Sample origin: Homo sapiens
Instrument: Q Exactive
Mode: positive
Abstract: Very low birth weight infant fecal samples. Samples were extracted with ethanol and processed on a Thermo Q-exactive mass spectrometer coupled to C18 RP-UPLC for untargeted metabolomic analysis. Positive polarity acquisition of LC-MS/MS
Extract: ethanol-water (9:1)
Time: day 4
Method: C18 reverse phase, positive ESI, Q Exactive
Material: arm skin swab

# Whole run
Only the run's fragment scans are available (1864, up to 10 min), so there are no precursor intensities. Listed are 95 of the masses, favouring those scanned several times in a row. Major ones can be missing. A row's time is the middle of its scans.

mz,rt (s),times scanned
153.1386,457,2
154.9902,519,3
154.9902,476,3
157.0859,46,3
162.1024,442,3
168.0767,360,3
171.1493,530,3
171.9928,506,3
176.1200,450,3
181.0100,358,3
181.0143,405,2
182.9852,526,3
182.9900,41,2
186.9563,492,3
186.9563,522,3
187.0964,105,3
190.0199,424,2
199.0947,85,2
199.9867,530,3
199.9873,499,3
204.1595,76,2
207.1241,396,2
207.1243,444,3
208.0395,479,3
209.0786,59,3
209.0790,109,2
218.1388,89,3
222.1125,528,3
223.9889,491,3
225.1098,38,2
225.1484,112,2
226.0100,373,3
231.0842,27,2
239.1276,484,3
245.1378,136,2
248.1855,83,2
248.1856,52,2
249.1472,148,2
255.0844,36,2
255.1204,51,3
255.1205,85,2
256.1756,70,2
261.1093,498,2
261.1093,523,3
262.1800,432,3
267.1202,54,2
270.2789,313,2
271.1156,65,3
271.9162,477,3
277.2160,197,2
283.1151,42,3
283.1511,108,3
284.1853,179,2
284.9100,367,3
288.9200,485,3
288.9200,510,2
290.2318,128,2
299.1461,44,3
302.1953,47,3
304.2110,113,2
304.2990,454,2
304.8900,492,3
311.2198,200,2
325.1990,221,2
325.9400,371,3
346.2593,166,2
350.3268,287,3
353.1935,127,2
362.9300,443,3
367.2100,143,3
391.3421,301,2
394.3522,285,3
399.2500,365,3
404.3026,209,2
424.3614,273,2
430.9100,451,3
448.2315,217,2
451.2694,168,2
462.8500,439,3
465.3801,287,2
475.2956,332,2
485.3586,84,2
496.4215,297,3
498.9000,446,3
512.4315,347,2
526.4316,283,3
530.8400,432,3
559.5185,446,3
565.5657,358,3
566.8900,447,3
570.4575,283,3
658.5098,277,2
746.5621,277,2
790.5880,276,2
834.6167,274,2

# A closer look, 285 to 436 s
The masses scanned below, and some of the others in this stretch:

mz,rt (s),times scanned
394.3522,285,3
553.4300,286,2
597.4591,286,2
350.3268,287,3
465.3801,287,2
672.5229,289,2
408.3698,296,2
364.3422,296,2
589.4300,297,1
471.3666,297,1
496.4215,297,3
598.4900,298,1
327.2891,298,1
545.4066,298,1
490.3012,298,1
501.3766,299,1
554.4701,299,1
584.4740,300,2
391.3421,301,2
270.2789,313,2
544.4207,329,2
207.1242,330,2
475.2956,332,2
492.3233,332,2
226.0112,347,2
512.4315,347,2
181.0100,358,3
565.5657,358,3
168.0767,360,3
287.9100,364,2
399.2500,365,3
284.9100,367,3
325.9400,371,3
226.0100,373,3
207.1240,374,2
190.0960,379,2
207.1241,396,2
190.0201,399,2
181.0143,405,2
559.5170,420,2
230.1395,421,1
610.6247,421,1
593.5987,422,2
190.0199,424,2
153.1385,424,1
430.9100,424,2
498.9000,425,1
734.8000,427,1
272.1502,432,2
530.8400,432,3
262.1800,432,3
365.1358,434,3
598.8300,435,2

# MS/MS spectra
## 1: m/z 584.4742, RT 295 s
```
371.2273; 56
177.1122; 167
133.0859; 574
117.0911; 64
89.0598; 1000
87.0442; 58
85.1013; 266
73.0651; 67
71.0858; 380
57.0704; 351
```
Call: [M+NH4]+ of C30H62O9; a weak lead is CCCCCCCCCCCCCCOCCOCCOCCOCCOCCOCCOCCOCCO or something close to it. Class: Organooxygen compounds.
Annotated peaks: 57.0704 C4H9+; 71.0858 C5H11+; 73.0651 C4H9O+; 85.1013 C6H13+; 87.0442 C4H7O2+; 89.0598 C4H9O2+; 117.0911 C6H13O2+; 133.0859 C6H13O3+; 177.1122 C8H17O4+; 371.2273 C16H35O9+

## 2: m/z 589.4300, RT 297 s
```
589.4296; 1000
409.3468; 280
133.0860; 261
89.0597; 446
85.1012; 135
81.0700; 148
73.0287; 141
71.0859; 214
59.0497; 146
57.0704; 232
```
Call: Comes out with scan 1, and together they fit one molecule, C30H62O9, as [M+NH4]+ there and [M+Na]+ here. Without that clue: Tentative formulas, best first: C32H61O9+ 0.77. Top candidate: [M+H]+ of C32H60O9. Assuming C32H61O9+: fragments: 409.3468 C29H45O+, 85.1012 C6H13+, 81.0700 C6H9+, 73.0287 C3H5O2+, 71.0859 C5H11+, 59.0497 C3H7O+, 57.0704 C4H9+.

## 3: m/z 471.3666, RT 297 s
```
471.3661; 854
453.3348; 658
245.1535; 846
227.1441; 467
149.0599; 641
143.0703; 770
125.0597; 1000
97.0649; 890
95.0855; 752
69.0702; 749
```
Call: Tentative composition C27H51O6+. Another ion of the same compound would help confirm this.
Annotated peaks: 69.0702 C5H9+; 95.0855 C7H11+; 97.0649 C6H9O+; 125.0597 C7H9O2+; 143.0703 C7H11O3+; 149.0599 C9H9O2+; 227.1441 C16H19O+; 245.1535 C16H21O2+; 471.3661 C27H51O6+ precursor

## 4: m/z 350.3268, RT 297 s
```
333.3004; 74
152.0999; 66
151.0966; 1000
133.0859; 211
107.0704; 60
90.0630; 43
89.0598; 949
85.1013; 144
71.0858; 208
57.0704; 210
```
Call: [M+NH4]+ of C19H40O4; a weak lead is 2-[2-(2-tridecoxyethoxy)ethoxy]ethanol, CCCCCCCCCCCCCOCCOCCOCCO or something close to it.
Annotated peaks: 57.0704 C4H9+; 71.0858 C5H11+; 85.1013 C6H13+; 107.0704 C4H11O3+; 151.0966 C6H15O4+ (C13H29N lost); 333.3004 C19H41O4+ (NH3 lost)

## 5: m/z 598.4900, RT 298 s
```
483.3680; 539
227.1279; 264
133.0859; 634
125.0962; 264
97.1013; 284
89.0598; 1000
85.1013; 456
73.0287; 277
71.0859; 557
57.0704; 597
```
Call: [M+NH4]+ of C31H64O9; a weak lead is CCCCCCCCCCCCCCCOCCOCCOCCOCCOCCOCCOCCOCCO or something close to it.
Chance of each structure for C31H64O9 [M+NH4]+: 0.32 CCCCCCCCCCCCCCCOCCOCCOCCOCCOCCOCCOCCOCCO; 0.06 CC(C)CCCC(C)CCCC(C)CCOCCOCCOCCOCCOCCOCCOCCOCCO; 0.62 none of these
Annotated peaks: 57.0704 C4H9+; 71.0859 C5H11+; 73.0287 C3H5O2+; 85.1013 C6H13+; 97.1013 C7H13+; 125.0962 C8H13O+; 227.1279 C12H19O4+

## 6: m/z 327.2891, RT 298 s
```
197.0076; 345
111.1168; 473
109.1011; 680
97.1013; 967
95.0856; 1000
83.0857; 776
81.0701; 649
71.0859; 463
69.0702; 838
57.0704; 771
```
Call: Composition C20H39O3+; not identified further.
Annotated peaks: 57.0704 C4H9+; 69.0702 C5H9+; 71.0859 C5H11+; 81.0701 C6H9+; 83.0857 C6H11+; 95.0856 C7H11+; 97.1013 C7H13+; 109.1011 C8H13+; 111.1168 C8H15+

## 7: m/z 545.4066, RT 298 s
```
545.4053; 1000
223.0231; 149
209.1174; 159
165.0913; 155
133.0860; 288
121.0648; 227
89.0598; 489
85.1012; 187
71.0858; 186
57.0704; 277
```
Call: Low-mass fragments fit 133.0860 C6H13O3+, 121.0648 C8H9O+, 89.0598 C4H9O2+, 85.1012 C6H13+, 71.0858 C5H11+, 57.0704 C4H9+. Commonly read as 133.0860 (polyethylene glycol unit), 89.0598 (polyethylene glycol unit), though other structures fit.

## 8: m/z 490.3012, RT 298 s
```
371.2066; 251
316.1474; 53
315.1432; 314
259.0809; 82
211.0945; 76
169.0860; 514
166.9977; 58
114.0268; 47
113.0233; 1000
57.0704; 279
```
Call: Likely formula C24H40O9 ([M+NH4]+, ion C24H44NO9+). This scan alone may not settle the call.
Annotated peaks: 57.0704 C4H9+; 113.0233 C5H5O3+; 169.0860 C9H13O3+; 259.0809 C11H15O7+; 315.1432 C15H23O7+ (C9H21NO2 lost); 371.2066 C19H31O7+ (C5H13NO2 lost)

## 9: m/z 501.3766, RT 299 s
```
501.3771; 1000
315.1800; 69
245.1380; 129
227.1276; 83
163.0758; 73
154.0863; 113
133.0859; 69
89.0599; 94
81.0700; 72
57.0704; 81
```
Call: [M+Na]+ of C26H54O7; a weak lead is 3,6,9,12,15,18-Hexaoxadotriacontan-1-ol, CCCCCCCCCCCCCCOCCOCCOCCOCCOCCOCCO or something close to it. Another ion of the same compound would help confirm this.
Annotated peaks: 57.0704 C4H9+; 81.0700 C6H9+; 163.0758 C10H11O2+; 227.1276 C12H19O4+; 245.1380 C12H21O5+; 501.3771 C26H54NaO7+ precursor

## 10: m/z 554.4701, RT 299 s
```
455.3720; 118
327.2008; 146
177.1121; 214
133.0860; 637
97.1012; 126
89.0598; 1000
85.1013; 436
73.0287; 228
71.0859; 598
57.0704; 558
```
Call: Low-mass fragments fit 133.0860 C6H13O3+, 97.1012 C7H13+, 89.0598 C4H9O2+, 85.1013 C6H13+, 73.0287 C3H5O2+, 71.0859 C5H11+, 57.0704 C4H9+. Commonly read as 133.0860 (polyethylene glycol unit), 89.0598 (polyethylene glycol unit), though other structures fit.

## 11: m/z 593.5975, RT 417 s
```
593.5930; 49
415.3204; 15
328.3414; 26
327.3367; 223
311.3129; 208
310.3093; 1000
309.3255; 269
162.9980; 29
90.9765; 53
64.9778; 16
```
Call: Likely CCCCCCCCCCCCCCCCCC(=O)NCCNC(=O)CCCCCCCCCCCCCCCCC or a close isomer (C38H76N2O2, [M+H]+).
Annotated peaks: 309.3255 C20H41N2+; 310.3093 C20H40NO+; 327.3367 C20H43N2O+; 593.5930 C38H77N2O2+ precursor

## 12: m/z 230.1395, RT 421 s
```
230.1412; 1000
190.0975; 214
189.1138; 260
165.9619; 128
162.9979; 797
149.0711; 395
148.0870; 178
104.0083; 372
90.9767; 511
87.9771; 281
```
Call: Tentative composition C12H16N5+. This scan alone may not settle the call. Much of the strong signal is not assigned to this ion.

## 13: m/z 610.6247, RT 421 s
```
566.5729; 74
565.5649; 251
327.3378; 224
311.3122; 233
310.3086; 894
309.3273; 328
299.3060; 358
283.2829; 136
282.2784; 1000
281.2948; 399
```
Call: Elutes with scan 11, and the two masses fit one molecule, C38H76N2O2, as [M+H]+ there and [M+NH4]+ here. That would make the ion C38H80N3O2+.
Annotated peaks: 281.2948 C18H37N2+; 282.2784 C18H36NO+; 299.3060 C18H39N2O+; 309.3273 C20H41N2+; 327.3378 C20H43N2O+; 565.5649 C36H73N2O2+ (C2H7N lost)

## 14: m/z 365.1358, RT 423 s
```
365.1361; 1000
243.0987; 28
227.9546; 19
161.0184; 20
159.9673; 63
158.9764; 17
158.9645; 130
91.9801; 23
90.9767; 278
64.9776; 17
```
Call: Composition C20H22NaO5+; not identified further. Another ion of the same compound would help confirm this.

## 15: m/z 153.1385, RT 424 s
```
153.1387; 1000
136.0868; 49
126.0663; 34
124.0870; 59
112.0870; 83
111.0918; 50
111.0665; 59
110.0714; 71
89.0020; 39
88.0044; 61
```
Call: Tentative composition C9H17N2+. This scan alone may not settle the call.

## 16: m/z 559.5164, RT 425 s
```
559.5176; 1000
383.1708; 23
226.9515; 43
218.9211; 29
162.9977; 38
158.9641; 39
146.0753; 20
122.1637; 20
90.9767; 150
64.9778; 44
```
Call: Reads as inorganic or metal-containing ion.

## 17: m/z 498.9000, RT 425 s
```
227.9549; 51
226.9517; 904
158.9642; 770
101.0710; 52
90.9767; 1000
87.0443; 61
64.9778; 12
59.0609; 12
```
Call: Reads as salt cluster ion.

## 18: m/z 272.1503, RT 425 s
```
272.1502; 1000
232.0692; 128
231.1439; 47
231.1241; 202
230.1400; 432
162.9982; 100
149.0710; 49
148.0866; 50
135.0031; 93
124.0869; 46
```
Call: Tentative formulas, best first: C14H18N5O+ 0.47. Losses from the precursor: C2H2O to 230.1400. Low-mass fragments fit 148.0866 C8H10N3+, 124.0869 C6H10N3+.

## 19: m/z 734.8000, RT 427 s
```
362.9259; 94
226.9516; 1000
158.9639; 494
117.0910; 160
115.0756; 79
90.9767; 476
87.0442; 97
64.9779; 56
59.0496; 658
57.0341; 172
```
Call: Low-mass fragments fit 117.0910 C6H13O2+, 115.0756 C6H11O2+, 87.0442 C4H7O2+, 59.0496 C3H7O+, 57.0341 C3H5O+.

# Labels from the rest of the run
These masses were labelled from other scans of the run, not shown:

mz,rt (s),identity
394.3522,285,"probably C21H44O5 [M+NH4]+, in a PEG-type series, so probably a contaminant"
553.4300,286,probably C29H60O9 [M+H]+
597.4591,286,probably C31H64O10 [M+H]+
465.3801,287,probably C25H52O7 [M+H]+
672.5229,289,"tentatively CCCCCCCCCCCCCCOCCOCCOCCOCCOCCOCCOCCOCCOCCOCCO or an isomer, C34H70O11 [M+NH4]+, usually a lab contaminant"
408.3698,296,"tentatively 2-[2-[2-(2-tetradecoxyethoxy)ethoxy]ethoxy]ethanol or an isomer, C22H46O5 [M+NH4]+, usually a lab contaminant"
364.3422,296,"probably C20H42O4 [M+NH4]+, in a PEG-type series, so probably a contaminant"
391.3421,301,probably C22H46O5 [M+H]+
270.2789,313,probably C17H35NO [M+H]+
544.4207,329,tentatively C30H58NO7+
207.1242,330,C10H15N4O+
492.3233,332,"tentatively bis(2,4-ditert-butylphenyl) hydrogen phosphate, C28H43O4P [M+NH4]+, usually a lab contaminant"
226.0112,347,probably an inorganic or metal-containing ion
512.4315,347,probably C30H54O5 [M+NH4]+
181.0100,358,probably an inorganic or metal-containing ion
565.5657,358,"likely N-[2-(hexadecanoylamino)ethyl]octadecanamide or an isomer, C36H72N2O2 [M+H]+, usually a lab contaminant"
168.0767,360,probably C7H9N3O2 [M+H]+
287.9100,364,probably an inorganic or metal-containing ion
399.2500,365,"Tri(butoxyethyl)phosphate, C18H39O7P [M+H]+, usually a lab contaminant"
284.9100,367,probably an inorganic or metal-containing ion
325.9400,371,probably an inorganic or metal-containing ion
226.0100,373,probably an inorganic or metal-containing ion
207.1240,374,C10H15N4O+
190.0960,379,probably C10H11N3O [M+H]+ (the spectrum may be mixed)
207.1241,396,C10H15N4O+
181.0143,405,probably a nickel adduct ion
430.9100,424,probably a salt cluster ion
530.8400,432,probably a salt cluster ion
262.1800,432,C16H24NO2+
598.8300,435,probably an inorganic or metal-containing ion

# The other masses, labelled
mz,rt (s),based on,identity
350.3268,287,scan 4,"tentatively 2-[2-(2-tridecoxyethoxy)ethoxy]ethanol or an isomer, C19H40O4 [M+NH4]+, usually a lab contaminant"
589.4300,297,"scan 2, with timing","probably [M+Na]+ of the molecule that gives 584.4740 (tentatively CCCCCCCCCCCCCCOCCOCCOCCOCCOCCOCCOCCOCCO or an isomer), usually a lab contaminant"
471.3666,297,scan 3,tentatively C27H51O6+
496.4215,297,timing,"probably [M+NH4]+ of the molecule that gives 501.3766 (tentatively 3,6,9,12,15,18-Hexaoxadotriacontan-1-ol or an isomer), usually a lab contaminant"
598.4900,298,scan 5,"tentatively CCCCCCCCCCCCCCCOCCOCCOCCOCCOCCOCCOCCOCCO or an isomer, C31H64O9 [M+NH4]+, usually a lab contaminant"
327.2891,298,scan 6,C20H39O3+
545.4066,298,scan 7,unassigned
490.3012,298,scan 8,probably C24H40O9 [M+NH4]+
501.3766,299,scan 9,"tentatively 3,6,9,12,15,18-Hexaoxadotriacontan-1-ol or an isomer, C26H54O7 [M+Na]+, usually a lab contaminant"
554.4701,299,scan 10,unassigned
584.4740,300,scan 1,"tentatively CCCCCCCCCCCCCCOCCOCCOCCOCCOCCOCCOCCOCCO or an isomer, C30H62O9 [M+NH4]+, usually a lab contaminant"
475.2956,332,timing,"probably [M+H]+ of the molecule that gives 492.3233 (C28H43O4P), usually a lab contaminant"
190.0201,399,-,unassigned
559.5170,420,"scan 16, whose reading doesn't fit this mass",unassigned
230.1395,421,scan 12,tentatively C12H16N5+ (the spectrum may be mixed)
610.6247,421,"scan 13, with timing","probably [M+NH4]+ of the molecule that gives 593.5987 (C38H76N2O2), usually a lab contaminant"
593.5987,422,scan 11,"likely CCCCCCCCCCCCCCCCCC(=O)NCCNC(=O)CCCCCCCCCCCCCCCCC or an isomer, C38H76N2O2 [M+H]+, usually a lab contaminant"
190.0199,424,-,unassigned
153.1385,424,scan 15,tentatively C9H17N2+
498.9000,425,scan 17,probably a salt cluster ion
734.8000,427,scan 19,unassigned
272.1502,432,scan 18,unassigned
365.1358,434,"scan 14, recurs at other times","probably C20H22NaO5+ (perhaps background, or a peak's tail)"

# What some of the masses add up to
- At 299 s, 2 masses probably come from one molecule, tentatively 3,6,9,12,15,18-Hexaoxadotriacontan-1-ol or an isomer (C26H54O7), usually a lab contaminant: 501.3766 [M+Na]+ and 496.4215 [M+NH4]+.
- At 300 s, 2 masses probably come from one molecule, tentatively CCCCCCCCCCCCCCOCCOCCOCCOCCOCCOCCOCCOCCO or an isomer (C30H62O9), usually a lab contaminant: 584.4740 [M+NH4]+ and 589.4300 [M+Na]+.
- At 332 s, 2 masses probably come from one molecule, tentatively bis(2,4-ditert-butylphenyl) hydrogen phosphate (C28H43O4P), usually a lab contaminant: 492.3233 [M+NH4]+ and 475.2956 [M+H]+.
- At 422 s, 2 masses probably come from one molecule, likely CCCCCCCCCCCCCCCCCC(=O)NCCNC(=O)CCCCCCCCCCCCCCCCC or an isomer (C38H76N2O2), usually a lab contaminant: 593.5987 [M+H]+ and 610.6247 [M+NH4]+.